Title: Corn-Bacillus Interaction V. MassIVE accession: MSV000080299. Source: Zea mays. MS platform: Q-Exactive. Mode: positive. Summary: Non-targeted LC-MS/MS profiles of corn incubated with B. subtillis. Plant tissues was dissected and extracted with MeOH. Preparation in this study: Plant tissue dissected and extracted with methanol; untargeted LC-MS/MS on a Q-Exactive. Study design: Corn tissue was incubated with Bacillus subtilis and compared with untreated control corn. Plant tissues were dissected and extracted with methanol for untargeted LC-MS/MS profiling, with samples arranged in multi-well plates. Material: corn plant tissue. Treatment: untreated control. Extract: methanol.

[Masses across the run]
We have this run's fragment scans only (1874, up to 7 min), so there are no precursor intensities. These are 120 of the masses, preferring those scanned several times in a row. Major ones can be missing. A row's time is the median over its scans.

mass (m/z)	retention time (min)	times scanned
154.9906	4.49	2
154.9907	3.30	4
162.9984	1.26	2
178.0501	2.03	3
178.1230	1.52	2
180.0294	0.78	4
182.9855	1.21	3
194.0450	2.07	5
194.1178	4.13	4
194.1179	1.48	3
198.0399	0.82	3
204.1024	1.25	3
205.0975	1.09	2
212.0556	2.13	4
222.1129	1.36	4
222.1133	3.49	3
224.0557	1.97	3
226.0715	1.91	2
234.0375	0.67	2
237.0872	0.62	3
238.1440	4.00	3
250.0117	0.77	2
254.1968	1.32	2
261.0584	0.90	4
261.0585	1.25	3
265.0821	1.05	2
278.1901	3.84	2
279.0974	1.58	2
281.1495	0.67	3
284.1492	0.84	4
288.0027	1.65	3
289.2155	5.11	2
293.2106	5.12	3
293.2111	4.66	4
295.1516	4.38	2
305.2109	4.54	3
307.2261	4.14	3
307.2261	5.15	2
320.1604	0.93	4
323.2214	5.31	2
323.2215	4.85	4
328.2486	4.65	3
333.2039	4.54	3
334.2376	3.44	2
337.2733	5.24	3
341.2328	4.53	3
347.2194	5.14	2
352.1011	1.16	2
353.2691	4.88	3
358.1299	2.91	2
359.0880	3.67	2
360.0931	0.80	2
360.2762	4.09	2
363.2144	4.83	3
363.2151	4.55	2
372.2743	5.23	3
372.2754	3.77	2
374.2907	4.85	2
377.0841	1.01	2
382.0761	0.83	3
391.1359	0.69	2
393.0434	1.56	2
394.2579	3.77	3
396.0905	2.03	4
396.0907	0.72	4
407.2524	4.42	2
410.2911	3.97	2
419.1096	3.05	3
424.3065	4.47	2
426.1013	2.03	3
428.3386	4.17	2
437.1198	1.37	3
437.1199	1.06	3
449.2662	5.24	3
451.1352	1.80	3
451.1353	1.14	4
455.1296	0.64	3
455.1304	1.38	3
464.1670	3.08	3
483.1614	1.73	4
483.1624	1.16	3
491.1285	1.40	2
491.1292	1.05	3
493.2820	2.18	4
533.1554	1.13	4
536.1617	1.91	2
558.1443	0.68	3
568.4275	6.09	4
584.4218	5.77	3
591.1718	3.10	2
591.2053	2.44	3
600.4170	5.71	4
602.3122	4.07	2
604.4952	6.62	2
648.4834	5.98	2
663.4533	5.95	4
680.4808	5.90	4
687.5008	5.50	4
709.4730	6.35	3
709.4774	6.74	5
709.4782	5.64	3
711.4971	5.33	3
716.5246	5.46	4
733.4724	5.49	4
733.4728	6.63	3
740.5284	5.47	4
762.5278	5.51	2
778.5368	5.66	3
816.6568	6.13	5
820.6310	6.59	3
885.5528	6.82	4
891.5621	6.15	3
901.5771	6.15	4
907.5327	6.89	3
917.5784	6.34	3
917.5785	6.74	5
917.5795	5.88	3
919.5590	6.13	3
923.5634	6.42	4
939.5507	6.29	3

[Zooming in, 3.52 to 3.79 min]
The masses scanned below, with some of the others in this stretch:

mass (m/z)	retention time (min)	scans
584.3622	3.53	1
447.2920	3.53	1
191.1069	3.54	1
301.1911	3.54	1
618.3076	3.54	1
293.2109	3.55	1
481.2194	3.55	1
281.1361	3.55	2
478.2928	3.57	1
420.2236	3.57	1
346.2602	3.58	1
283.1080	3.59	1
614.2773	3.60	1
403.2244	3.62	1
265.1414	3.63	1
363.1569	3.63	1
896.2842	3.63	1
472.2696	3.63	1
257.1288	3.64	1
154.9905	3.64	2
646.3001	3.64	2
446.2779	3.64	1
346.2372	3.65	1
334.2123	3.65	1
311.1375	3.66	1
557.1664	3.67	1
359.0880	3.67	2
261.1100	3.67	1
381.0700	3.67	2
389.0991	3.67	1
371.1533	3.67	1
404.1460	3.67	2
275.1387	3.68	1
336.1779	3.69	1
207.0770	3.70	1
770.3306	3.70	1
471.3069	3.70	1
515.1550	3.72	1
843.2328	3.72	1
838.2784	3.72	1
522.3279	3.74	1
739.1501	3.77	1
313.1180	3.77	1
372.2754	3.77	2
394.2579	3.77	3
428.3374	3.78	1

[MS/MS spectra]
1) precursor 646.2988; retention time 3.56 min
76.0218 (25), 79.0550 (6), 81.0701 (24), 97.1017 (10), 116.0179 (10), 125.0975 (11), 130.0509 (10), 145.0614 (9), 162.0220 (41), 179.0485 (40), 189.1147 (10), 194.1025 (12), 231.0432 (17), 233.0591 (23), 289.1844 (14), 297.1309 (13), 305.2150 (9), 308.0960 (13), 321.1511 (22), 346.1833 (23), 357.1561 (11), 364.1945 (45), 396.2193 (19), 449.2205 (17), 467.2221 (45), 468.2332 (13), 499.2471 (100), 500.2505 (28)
Fragments with one fitting formula: 130.0509 C5H8NO3+, 97.1017 C7H13+, 81.0701 C6H9+, 79.0550 C6H7+.

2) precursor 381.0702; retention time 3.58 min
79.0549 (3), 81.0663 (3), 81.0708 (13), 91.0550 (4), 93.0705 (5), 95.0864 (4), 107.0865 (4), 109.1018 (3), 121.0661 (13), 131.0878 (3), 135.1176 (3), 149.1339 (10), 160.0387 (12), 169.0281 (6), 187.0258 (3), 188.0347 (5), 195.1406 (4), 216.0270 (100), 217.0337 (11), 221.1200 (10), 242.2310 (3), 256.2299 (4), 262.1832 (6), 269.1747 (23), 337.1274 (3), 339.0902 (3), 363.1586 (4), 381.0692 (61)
Ranked ion formulas (unconfirmed): C12H18N2O10P+ 0.26. Fragments with one fitting formula: 81.0708 C6H9+.

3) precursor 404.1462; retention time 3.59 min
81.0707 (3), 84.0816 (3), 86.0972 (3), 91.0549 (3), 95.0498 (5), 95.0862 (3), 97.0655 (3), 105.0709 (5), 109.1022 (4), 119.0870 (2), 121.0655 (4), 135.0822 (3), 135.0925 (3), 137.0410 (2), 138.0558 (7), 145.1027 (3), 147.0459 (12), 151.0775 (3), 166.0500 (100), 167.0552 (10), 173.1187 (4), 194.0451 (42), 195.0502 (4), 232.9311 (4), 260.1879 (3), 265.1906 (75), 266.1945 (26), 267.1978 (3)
Fragments with one fitting formula: 138.0558 C7H8NO2+, 105.0709 C8H9+.

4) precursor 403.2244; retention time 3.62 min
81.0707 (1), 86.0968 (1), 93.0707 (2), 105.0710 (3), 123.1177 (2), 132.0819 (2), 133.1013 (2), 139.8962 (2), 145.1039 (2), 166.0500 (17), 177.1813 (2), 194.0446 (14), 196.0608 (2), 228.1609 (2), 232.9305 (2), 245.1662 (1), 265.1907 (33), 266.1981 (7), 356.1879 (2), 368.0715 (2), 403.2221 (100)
Best ion formula, uncertain: C25H32NaO3+. This ion alone may not settle the call.

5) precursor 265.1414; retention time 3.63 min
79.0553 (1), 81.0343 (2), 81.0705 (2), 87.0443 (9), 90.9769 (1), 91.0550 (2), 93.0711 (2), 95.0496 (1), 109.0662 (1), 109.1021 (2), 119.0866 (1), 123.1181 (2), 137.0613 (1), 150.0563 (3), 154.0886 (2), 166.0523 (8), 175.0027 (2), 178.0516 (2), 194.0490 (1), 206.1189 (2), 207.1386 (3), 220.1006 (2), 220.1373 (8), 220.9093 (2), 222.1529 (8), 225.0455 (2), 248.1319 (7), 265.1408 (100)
Ion formula C13H22NaO4+; adduct and structure open. This ion alone may not settle the call.

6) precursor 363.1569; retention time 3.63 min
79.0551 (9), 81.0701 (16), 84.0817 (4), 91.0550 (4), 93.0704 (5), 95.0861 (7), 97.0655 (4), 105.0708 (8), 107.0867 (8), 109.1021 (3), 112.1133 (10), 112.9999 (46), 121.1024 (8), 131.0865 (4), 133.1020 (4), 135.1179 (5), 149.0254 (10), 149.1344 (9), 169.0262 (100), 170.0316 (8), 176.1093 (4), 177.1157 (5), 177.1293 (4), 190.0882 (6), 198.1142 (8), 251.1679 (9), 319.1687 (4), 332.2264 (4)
Fragments with one fitting formula: 105.0708 C8H9+, 95.0861 C7H11+, 81.0701 C6H9+, 79.0551 C6H7+.

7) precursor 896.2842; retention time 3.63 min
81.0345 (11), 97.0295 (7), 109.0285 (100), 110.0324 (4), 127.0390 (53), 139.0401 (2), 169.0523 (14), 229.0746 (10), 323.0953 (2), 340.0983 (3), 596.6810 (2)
Best ion formula, uncertain: C40H50NO22+. A better scan would help confirm this.

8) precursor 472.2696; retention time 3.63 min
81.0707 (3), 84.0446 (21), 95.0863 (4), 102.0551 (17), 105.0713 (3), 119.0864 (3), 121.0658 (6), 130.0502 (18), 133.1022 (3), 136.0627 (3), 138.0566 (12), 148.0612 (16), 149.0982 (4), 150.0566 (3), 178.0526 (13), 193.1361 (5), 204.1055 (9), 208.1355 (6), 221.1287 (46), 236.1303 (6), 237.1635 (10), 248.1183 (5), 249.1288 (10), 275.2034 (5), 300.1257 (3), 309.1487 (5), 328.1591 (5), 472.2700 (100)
Fragments with one fitting formula: 130.0502 C5H8NO3+, 121.0658 C8H9O+, 102.0551 C4H8NO2+, 95.0863 C7H11+, 84.0446 C4H6NO+. Possible markers: 84.0446 (glutamate or glutamine fragment).

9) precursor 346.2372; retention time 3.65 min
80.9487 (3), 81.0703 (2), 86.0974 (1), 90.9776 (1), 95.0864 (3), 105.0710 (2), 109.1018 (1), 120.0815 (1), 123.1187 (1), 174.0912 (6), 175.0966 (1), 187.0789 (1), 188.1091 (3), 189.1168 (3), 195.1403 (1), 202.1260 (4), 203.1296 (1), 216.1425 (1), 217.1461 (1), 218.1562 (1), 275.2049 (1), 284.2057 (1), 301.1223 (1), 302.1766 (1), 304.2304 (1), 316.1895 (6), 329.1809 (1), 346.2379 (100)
Best ion formula, uncertain: C21H32NO3+.

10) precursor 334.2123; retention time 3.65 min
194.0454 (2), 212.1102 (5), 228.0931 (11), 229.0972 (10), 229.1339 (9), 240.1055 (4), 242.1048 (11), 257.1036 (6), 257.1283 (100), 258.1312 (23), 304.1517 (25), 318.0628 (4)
Best ion formula, uncertain: C18H28N3O3+.

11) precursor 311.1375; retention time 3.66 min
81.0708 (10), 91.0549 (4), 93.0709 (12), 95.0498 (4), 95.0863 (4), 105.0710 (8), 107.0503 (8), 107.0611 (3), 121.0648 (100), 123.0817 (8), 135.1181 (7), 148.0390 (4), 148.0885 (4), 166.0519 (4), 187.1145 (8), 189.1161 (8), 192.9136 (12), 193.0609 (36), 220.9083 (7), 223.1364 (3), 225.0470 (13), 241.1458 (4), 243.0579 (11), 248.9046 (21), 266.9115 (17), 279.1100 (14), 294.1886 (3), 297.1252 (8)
Ion C16H20N2NaO3+, likely [M+Na]+ of C16H20N2O3; structure open. This ion alone may not settle the call.

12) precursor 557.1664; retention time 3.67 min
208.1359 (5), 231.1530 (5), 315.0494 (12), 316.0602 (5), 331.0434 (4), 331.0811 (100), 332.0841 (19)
Ion C28H29O12+, likely [M+H-H2O]+ of C28H30O13; structure open. A better scan would help confirm this.

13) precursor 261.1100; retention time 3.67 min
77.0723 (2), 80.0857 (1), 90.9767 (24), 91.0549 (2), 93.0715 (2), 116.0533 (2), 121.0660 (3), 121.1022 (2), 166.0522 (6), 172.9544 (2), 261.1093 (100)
Best ion formula, uncertain: C13H18NaO4+. This ion alone may not settle the call.

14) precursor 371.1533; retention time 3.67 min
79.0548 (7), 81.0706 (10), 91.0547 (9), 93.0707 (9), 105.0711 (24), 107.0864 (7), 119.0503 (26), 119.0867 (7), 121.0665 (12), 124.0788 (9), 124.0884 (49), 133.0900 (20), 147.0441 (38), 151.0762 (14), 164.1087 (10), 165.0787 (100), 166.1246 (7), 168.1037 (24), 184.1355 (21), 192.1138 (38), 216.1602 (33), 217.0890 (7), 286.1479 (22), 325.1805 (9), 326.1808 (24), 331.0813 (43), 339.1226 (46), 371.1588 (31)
Best ion formula, uncertain: C19H23N4O2S+. A better scan would help confirm this.

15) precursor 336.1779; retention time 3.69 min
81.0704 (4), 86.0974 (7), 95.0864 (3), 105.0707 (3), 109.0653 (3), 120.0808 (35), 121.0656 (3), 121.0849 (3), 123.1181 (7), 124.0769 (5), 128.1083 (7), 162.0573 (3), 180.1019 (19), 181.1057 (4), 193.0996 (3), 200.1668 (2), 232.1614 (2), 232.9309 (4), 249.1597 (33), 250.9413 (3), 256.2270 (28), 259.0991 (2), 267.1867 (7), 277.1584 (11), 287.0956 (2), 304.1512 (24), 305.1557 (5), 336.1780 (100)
Losses from the precursor: CH4O to 304.1512. Fragments with one fitting formula: 124.0769 C7H10NO+, 120.0808 C8H10N+, 109.0653 C7H9O+, 86.0974 C5H12N+, 81.0704 C6H9+. Possible markers: 120.0808 (phenylalanine immonium), 86.0974 (leucine or isoleucine immonium).

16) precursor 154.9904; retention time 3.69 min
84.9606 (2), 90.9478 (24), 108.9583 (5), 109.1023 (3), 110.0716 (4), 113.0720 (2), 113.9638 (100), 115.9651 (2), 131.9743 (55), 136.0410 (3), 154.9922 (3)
Reads as inorganic or metal-containing ion.

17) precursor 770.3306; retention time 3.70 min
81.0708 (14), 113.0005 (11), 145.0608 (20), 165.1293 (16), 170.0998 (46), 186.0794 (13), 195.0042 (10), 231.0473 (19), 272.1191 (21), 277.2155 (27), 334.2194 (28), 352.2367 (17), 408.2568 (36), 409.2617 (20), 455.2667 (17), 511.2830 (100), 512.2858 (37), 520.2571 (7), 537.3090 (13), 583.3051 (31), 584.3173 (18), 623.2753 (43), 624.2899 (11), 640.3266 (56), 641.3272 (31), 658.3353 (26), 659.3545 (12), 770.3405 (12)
Fragments with one fitting formula: 145.0608 C5H9N2O3+, 81.0708 C6H9+.

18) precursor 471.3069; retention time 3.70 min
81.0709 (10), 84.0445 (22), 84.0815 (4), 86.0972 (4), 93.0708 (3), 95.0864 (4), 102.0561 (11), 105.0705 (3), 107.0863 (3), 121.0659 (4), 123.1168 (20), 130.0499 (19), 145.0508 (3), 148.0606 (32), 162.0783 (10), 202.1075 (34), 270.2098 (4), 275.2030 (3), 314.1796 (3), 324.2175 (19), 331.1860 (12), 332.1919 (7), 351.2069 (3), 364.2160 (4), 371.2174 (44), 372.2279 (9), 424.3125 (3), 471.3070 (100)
Best ion formula, uncertain: C24H43N2O7+. A better scan would help confirm this.

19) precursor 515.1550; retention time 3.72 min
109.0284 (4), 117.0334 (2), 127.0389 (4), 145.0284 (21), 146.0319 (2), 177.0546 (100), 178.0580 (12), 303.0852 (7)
Ion C26H27O11+, likely [M+H]+ of C26H26O11; structure open. Likely class: Cinnamic acids and derivatives.
Candidates for C26H28O12 [M+H-H2O]+, with the chance of each: COc1cc(C=CC(=O)OC2C(O)C(O)C(O)C(OC(=O)C=Cc3ccc(O)c(OC)c3)C2O)ccc1O (9%) | COc1cc(C=CC(=O)OC2C(O)C(O)C(OC(=O)C=Cc3ccc(O)c(OC)c3)C(O)C2O)ccc1O (6%) | not listed (85%)

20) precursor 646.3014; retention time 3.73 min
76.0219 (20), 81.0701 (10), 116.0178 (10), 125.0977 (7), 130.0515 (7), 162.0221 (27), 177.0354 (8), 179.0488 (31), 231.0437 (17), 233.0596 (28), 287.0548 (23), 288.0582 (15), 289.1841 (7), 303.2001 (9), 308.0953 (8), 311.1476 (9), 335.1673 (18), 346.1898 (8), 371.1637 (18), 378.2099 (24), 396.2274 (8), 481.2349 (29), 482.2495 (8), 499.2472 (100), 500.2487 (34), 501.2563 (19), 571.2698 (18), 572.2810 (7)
Losses from the precursor: C2H5NO2 to 571.2698. Fragments with one fitting formula: 81.0701 C6H9+.

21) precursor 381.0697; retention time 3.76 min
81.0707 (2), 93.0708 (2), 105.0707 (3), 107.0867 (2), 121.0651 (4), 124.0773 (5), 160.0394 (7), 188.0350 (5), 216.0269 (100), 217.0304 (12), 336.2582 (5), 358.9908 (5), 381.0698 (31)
Ranked ion formulas (unconfirmed): C12H18N2O10P+ 0.33.

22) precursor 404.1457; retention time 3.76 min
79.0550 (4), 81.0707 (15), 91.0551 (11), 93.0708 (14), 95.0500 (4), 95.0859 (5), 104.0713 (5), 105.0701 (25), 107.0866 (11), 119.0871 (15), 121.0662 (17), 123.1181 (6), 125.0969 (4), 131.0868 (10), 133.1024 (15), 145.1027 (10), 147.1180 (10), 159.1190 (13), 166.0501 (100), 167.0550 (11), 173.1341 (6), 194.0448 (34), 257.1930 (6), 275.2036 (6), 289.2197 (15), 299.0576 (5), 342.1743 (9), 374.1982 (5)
Fragments with one fitting formula: 107.0866 C8H11+, 105.0701 C8H9+, 93.0708 C7H9+, 91.0551 C7H7+, 81.0707 C6H9+.

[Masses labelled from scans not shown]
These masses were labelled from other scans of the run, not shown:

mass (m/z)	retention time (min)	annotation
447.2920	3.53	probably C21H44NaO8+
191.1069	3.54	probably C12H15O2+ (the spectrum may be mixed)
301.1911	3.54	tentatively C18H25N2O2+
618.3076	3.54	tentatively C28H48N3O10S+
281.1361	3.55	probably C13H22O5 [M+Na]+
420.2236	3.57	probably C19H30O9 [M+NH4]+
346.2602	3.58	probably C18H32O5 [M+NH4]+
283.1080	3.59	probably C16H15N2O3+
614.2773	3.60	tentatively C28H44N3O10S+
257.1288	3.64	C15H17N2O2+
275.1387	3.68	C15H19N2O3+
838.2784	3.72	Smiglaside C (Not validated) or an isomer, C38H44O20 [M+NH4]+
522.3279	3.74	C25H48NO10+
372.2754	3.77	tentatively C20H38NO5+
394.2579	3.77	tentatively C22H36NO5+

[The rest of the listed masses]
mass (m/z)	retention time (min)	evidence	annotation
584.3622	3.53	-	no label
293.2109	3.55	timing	probably [M+H-2H2O]+ of the molecule that gives 346.2602 (C18H32O5)
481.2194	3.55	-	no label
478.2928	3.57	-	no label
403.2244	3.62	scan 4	tentatively C25H32NaO3+
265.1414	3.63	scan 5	probably C13H22NaO4+
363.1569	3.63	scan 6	no label
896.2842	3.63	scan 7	tentatively C40H50NO22+
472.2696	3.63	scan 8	no label
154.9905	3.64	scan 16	probably an inorganic or metal-containing ion
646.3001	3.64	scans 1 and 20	no label
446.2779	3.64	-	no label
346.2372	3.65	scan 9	tentatively C21H32NO3+
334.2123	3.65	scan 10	tentatively C18H28N3O3+
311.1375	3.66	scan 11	probably C16H20N2O3 [M+Na]+
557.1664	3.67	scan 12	probably C28H30O13 [M+H-H2O]+
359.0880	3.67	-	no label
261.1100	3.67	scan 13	tentatively C13H18NaO4+
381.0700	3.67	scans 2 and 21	no label
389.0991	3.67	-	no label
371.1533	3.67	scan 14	tentatively C19H23N4O2S+
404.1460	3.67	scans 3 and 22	no label
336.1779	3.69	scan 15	no label
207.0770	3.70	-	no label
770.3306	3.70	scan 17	no label
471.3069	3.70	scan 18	tentatively C24H43N2O7+
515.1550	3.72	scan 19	probably C26H26O11 [M+H]+
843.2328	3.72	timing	probably [M+Na]+ of the molecule that gives 838.2784 (Smiglaside C (Not validated) or an isomer)
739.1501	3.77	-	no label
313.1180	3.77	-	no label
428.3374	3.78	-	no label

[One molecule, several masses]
- At 3.58 min, 2 masses probably come from one molecule, C18H32O5: 346.2602 [M+NH4]+ and 293.2109 [M+H-2H2O]+.
- At 3.72 min, 2 masses probably come from one molecule, Smiglaside C (Not validated) or an isomer (C38H44O20): 838.2784 [M+NH4]+ and 843.2328 [M+Na]+.